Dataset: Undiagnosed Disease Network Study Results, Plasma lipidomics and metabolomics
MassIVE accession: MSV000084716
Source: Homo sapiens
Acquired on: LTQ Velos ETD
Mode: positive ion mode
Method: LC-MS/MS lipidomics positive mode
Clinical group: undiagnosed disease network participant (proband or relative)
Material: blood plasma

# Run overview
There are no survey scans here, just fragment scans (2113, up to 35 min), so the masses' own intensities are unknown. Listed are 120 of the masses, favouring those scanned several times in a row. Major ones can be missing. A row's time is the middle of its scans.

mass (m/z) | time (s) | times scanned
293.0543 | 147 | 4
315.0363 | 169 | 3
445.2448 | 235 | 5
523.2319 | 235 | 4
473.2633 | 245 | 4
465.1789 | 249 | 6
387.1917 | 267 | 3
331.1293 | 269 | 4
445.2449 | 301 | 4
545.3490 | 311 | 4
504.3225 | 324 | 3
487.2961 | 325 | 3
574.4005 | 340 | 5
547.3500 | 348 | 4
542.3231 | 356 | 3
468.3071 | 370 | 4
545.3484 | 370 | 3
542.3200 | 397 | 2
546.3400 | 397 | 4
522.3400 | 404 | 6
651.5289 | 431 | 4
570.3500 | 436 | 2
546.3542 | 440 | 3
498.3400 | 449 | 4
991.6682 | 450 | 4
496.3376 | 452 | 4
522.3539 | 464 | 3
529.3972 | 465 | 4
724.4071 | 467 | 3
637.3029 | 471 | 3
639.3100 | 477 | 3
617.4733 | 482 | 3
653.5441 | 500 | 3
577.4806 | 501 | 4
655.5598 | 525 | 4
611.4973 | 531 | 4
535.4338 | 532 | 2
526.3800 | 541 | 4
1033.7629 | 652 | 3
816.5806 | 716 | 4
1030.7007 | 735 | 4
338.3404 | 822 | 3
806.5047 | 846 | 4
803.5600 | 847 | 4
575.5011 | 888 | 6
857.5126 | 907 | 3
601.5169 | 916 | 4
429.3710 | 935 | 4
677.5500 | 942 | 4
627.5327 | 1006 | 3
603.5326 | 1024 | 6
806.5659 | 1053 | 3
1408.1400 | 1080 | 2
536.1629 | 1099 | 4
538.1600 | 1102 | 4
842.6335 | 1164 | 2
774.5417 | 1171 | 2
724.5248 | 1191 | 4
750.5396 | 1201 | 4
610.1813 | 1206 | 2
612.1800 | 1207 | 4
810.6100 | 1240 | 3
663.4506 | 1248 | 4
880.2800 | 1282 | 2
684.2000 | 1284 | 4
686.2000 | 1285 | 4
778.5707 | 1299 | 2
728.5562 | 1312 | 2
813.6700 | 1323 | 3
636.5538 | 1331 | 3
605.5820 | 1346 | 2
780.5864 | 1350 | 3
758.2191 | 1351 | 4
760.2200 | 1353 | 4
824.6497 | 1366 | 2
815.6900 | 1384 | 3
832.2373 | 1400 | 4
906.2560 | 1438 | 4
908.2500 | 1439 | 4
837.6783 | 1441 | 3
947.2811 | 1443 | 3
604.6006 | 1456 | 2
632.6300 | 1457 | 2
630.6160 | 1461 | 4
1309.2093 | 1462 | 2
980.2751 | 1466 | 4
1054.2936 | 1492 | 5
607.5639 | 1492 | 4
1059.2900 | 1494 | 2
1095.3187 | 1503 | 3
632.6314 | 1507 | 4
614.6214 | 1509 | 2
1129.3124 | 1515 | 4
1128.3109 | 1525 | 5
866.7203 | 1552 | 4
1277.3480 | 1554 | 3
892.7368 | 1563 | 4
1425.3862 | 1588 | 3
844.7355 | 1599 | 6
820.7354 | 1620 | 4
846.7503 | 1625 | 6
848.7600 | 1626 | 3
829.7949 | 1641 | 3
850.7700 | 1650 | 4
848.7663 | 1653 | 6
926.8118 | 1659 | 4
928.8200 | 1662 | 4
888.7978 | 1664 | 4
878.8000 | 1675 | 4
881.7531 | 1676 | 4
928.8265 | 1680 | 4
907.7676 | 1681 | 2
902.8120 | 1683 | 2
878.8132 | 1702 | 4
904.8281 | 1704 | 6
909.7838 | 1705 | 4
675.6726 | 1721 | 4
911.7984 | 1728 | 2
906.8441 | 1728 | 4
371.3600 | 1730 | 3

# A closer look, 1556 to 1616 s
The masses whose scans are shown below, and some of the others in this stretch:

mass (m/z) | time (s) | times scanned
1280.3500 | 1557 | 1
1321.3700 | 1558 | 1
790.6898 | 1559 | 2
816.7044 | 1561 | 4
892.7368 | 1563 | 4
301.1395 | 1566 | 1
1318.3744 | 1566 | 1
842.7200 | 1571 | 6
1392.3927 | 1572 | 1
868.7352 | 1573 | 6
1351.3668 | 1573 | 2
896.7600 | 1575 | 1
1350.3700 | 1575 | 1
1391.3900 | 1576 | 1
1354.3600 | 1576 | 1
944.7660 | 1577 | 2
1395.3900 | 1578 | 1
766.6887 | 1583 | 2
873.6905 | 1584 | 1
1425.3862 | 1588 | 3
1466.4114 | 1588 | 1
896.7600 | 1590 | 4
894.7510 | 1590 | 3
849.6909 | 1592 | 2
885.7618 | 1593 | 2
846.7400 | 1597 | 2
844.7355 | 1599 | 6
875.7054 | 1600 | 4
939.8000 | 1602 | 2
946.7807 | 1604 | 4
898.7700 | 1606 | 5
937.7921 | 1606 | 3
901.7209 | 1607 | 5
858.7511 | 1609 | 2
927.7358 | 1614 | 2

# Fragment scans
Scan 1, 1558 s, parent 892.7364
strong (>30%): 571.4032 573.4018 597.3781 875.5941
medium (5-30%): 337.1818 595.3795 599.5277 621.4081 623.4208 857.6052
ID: Best ion formula, uncertain: C57H98NO6+. Much of the strong signal is not assigned to this ion.

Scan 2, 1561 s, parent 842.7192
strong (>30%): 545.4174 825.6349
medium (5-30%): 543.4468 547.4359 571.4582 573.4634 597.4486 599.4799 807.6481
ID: Best ion formula, uncertain: C53H96NO6+. Much of the strong signal is not assigned to this ion.

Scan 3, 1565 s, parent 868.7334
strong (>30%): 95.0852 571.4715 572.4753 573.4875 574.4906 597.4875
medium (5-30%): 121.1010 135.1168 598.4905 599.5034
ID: Level 3: TG 52:6 | C55H94O6 | [M+NH4]+. Only the total of carbons and double bonds is known.
Fragment ions: m/z 599.5034 C39H67O4+; m/z 597.4875 C39H65O4+; m/z 573.4875 C37H65O4+; m/z 571.4715 C37H63O4+; m/z 135.1168 C10H15+; m/z 121.1010 C9H13+; m/z 95.0852 C7H11+

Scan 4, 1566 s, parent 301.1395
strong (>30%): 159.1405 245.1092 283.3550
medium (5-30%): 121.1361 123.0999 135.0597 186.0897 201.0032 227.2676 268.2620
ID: Best ion formula, uncertain: C16H22NaO4+. This scan alone may not settle the call.

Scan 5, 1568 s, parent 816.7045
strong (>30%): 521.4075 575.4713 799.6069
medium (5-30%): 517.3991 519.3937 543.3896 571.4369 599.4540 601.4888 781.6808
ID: Best ion formula, uncertain: C51H94NO6+. Much of the strong signal is not assigned to this ion.

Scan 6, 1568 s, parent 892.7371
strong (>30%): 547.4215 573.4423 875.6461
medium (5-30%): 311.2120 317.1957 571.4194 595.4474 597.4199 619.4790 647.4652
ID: Best ion formula, uncertain: C57H98NO6+.

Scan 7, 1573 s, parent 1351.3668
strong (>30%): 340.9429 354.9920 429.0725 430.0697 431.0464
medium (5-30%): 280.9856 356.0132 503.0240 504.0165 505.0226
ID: Likely siloxane background ion. This scan alone may not settle the call.

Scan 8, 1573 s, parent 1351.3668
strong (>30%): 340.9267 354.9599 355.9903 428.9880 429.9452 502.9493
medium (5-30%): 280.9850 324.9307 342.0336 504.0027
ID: Likely siloxane background ion. This scan alone may not settle the call.

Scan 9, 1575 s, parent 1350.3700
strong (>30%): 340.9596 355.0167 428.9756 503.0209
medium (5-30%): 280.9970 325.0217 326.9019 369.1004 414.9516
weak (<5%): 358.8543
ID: Likely siloxane background ion. This scan alone may not settle the call.

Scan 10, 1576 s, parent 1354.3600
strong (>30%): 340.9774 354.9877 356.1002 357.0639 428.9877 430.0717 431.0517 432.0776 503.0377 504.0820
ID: Likely siloxane background ion. This scan alone may not settle the call.

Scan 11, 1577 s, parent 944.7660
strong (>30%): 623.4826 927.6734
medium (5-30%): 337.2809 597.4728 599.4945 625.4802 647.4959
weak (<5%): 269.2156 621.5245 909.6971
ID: The ion is C61H102NO6+. Much of the strong signal is not assigned to this ion.

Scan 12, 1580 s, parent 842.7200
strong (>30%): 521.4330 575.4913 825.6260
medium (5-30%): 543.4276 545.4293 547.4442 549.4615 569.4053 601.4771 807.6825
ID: Best ion formula, uncertain: C53H96NO6+. Much of the strong signal is not assigned to this ion.

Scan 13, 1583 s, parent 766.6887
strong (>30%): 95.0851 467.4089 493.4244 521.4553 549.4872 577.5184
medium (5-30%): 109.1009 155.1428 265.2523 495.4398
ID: Lipid: TG 44:1 (C47H88O6, [M+NH4]+).
Fragment ions: m/z 577.5184 C37H69O4+; m/z 549.4872 C35H65O4+; m/z 521.4553 C33H61O4+; m/z 495.4398 C31H59O4+; m/z 493.4244 C31H57O4+; m/z 467.4089 C29H55O4+; m/z 265.2523 C18H33O+; m/z 155.1428 C10H19O+; m/z 109.1009 C8H13+; m/z 95.0851 C7H11+

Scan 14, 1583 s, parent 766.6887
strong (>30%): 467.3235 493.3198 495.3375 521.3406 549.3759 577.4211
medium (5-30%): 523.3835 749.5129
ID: Best ion formula, uncertain: C47H92NO6+. Much of the strong signal is not assigned to this ion.

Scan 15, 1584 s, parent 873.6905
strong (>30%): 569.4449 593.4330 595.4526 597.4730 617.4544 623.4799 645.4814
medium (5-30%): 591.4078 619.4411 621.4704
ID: The ion is C55H94NaO6+. This scan alone may not settle the call.

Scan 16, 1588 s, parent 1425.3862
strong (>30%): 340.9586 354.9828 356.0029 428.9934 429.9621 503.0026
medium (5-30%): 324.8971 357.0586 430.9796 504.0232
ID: Likely siloxane background ion. This scan alone may not settle the call.

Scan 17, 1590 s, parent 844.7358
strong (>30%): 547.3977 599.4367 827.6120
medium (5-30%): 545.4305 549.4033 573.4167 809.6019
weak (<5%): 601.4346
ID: The ion is C53H98NO6+. This scan alone may not settle the call. Much of the strong signal is not assigned to this ion.

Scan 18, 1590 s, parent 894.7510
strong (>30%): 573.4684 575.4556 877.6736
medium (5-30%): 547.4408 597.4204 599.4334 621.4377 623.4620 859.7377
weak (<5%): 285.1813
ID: Best ion formula, uncertain: C57H100NO6+. Much of the strong signal is not assigned to this ion.

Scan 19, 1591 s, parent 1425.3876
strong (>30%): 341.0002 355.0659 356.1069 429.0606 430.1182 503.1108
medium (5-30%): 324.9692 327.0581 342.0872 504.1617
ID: Likely siloxane background ion. This scan alone may not settle the call.

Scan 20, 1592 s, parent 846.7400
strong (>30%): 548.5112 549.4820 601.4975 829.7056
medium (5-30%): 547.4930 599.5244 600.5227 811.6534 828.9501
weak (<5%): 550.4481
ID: Best ion formula, uncertain: C53H98NO6+. What was isolated is the M+2 isotope of that ion.

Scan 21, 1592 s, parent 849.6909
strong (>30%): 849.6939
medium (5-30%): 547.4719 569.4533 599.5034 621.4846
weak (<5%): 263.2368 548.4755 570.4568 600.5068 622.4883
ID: Best ion formula, uncertain: C53H94NaO6+.
Fragment ions: m/z 849.6939 precursor; m/z 621.4846 C39H66NaO4+; m/z 599.5034 C39H67O4+; m/z 547.4719 C35H63O4+; m/z 263.2368 C18H31O+

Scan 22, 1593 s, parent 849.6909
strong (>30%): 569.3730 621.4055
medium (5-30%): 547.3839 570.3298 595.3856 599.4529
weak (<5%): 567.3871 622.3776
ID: The ion is C53H94NaO6+. This scan alone may not settle the call.

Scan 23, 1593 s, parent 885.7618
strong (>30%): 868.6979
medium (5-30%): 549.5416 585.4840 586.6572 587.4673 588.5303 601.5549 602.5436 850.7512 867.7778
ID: Best ion formula, uncertain: C55H101N2O6+. Another ion of the same compound would help confirm this.

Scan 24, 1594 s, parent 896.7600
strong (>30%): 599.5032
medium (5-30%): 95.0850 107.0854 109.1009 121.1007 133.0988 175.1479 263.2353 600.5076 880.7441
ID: Best ion formula, uncertain: C57H100NO6+.

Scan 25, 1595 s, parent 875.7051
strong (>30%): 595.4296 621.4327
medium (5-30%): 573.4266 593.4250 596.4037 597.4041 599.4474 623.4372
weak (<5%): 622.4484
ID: Best ion formula, uncertain: C55H96NaO6+.
Fragment ions: m/z 595.4296 C36H60NaO5+; m/z 573.4266 C37H58NaO3+

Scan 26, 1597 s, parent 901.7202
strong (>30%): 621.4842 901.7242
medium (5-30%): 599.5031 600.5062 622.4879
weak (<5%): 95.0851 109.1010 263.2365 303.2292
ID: Best ion formula, uncertain: C57H98NaO6+.
Fragment ions: m/z 901.7242 precursor; m/z 599.5031 C39H67O4+; m/z 303.2292 C18H32NaO2+; m/z 263.2365 C18H31O+; m/z 95.0851 C7H11+

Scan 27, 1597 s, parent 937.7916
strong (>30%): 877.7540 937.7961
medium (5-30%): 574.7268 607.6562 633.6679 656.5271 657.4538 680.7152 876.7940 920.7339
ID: Best ion formula, uncertain: C59H105N2O6+. Another ion of the same compound would help confirm this.

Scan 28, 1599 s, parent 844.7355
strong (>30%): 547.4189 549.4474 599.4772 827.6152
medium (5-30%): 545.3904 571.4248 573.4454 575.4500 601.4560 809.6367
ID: The ion is C53H98NO6+. This scan alone may not settle the call. Much of the strong signal is not assigned to this ion.

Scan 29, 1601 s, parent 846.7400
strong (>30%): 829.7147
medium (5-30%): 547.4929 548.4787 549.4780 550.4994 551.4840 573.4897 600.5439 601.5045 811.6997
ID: Best ion formula, uncertain: C53H98NO6+. What was isolated is the M+2 isotope of that ion.

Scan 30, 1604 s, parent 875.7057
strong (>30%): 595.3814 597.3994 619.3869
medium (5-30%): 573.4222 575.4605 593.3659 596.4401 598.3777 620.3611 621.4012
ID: The ion is C55H96NaO6+. This scan alone may not settle the call.

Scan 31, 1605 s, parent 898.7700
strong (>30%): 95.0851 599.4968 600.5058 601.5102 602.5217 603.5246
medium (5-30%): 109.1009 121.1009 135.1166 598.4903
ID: The ion is C57H102NO6+. What was isolated is the M+2 isotope of that ion.

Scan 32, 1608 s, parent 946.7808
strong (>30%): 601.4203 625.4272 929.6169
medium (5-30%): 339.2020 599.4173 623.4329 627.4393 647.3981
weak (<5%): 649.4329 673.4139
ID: Best ion formula, uncertain: C61H104NO6+. Much of the strong signal is not assigned to this ion.

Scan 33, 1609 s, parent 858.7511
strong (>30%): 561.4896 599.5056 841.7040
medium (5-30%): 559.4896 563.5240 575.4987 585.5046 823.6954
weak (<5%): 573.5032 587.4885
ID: Level 3: TG 51:4 | C54H96O6 | [M+NH4]+. Sum composition; the individual chains are not resolved.
Fragment ions: m/z 559.4896 C33H67O6+

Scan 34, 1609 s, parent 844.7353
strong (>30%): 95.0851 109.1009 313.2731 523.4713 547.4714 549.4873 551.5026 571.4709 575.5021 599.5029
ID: [M+NH4]+ of TG 50:4, C53H94O6 (rule-based lipid annotation).
Fragment ions: m/z 599.5029 C39H67O4+; m/z 575.5021 C37H67O4+; m/z 571.4709 C37H63O4+; m/z 551.5026 C35H67O4+; m/z 549.4873 C35H65O4+; m/z 547.4714 C35H63O4+; m/z 523.4713 C33H63O4+; m/z 313.2731 C19H37O3+; m/z 109.1009 C8H13+; m/z 95.0851 C7H11+

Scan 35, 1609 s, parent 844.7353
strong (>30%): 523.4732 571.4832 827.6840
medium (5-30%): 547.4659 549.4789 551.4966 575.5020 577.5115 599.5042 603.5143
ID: The ion is C53H98NO6+.

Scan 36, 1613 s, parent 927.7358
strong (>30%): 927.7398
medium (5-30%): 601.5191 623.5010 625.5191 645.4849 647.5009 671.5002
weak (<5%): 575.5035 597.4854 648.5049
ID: Best ion formula, uncertain: C59H100NaO6+.
Fragment ions: m/z 927.7398 precursor; m/z 671.5002 C43H68NaO4+; m/z 625.5191 C41H69O4+; m/z 601.5191 C39H69O4+; m/z 575.5035 C37H67O4+

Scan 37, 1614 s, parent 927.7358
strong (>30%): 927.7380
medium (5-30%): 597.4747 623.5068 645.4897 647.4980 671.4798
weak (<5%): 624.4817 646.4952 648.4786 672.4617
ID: Best ion formula, uncertain: C59H100NaO6+.

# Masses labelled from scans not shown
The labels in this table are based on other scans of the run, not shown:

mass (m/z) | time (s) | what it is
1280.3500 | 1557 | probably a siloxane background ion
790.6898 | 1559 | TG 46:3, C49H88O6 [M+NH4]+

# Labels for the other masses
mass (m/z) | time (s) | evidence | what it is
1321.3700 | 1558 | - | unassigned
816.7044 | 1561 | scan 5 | tentatively C51H94NO6+ (the spectrum may be mixed)
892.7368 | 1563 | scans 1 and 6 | tentatively C57H98NO6+ (the spectrum may be mixed)
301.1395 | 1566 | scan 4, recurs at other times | tentatively C16H22NaO4+ (perhaps background, or a peak's tail)
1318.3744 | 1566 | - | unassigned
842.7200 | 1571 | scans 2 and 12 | tentatively C53H96NO6+ (the spectrum may be mixed)
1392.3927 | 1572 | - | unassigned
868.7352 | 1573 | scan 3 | TG 52:6, C55H94O6 [M+NH4]+
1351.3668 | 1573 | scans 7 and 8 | probably a siloxane background ion
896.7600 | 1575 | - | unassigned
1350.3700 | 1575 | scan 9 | probably a siloxane background ion
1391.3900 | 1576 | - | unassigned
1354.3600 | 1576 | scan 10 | probably a siloxane background ion
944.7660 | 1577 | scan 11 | probably C61H102NO6+ (the spectrum may be mixed)
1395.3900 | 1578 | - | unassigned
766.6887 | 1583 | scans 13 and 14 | TG 44:1, C47H88O6 [M+NH4]+
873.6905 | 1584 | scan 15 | probably C55H94NaO6+
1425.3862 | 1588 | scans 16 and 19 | probably a siloxane background ion
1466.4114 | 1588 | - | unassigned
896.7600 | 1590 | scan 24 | perhaps an isotope peak of C57H100NO6+
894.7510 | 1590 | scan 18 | tentatively C57H100NO6+ (the spectrum may be mixed)
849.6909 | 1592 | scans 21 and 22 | tentatively C53H94NaO6+
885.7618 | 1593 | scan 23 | tentatively C55H101N2O6+
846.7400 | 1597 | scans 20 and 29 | perhaps an isotope peak of C53H98NO6+
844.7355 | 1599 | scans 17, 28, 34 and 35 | TG 50:4, C53H94O6 [M+NH4]+
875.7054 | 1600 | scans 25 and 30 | tentatively C55H96NaO6+
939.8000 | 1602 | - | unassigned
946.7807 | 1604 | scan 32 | tentatively C61H104NO6+ (the spectrum may be mixed)
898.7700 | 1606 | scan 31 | perhaps an isotope peak of C57H102NO6+
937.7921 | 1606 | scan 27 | tentatively C59H105N2O6+
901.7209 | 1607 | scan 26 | tentatively C57H98NaO6+
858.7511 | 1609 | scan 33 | TG 51:4, C54H96O6 [M+NH4]+
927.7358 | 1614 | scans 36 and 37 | tentatively C59H100NaO6+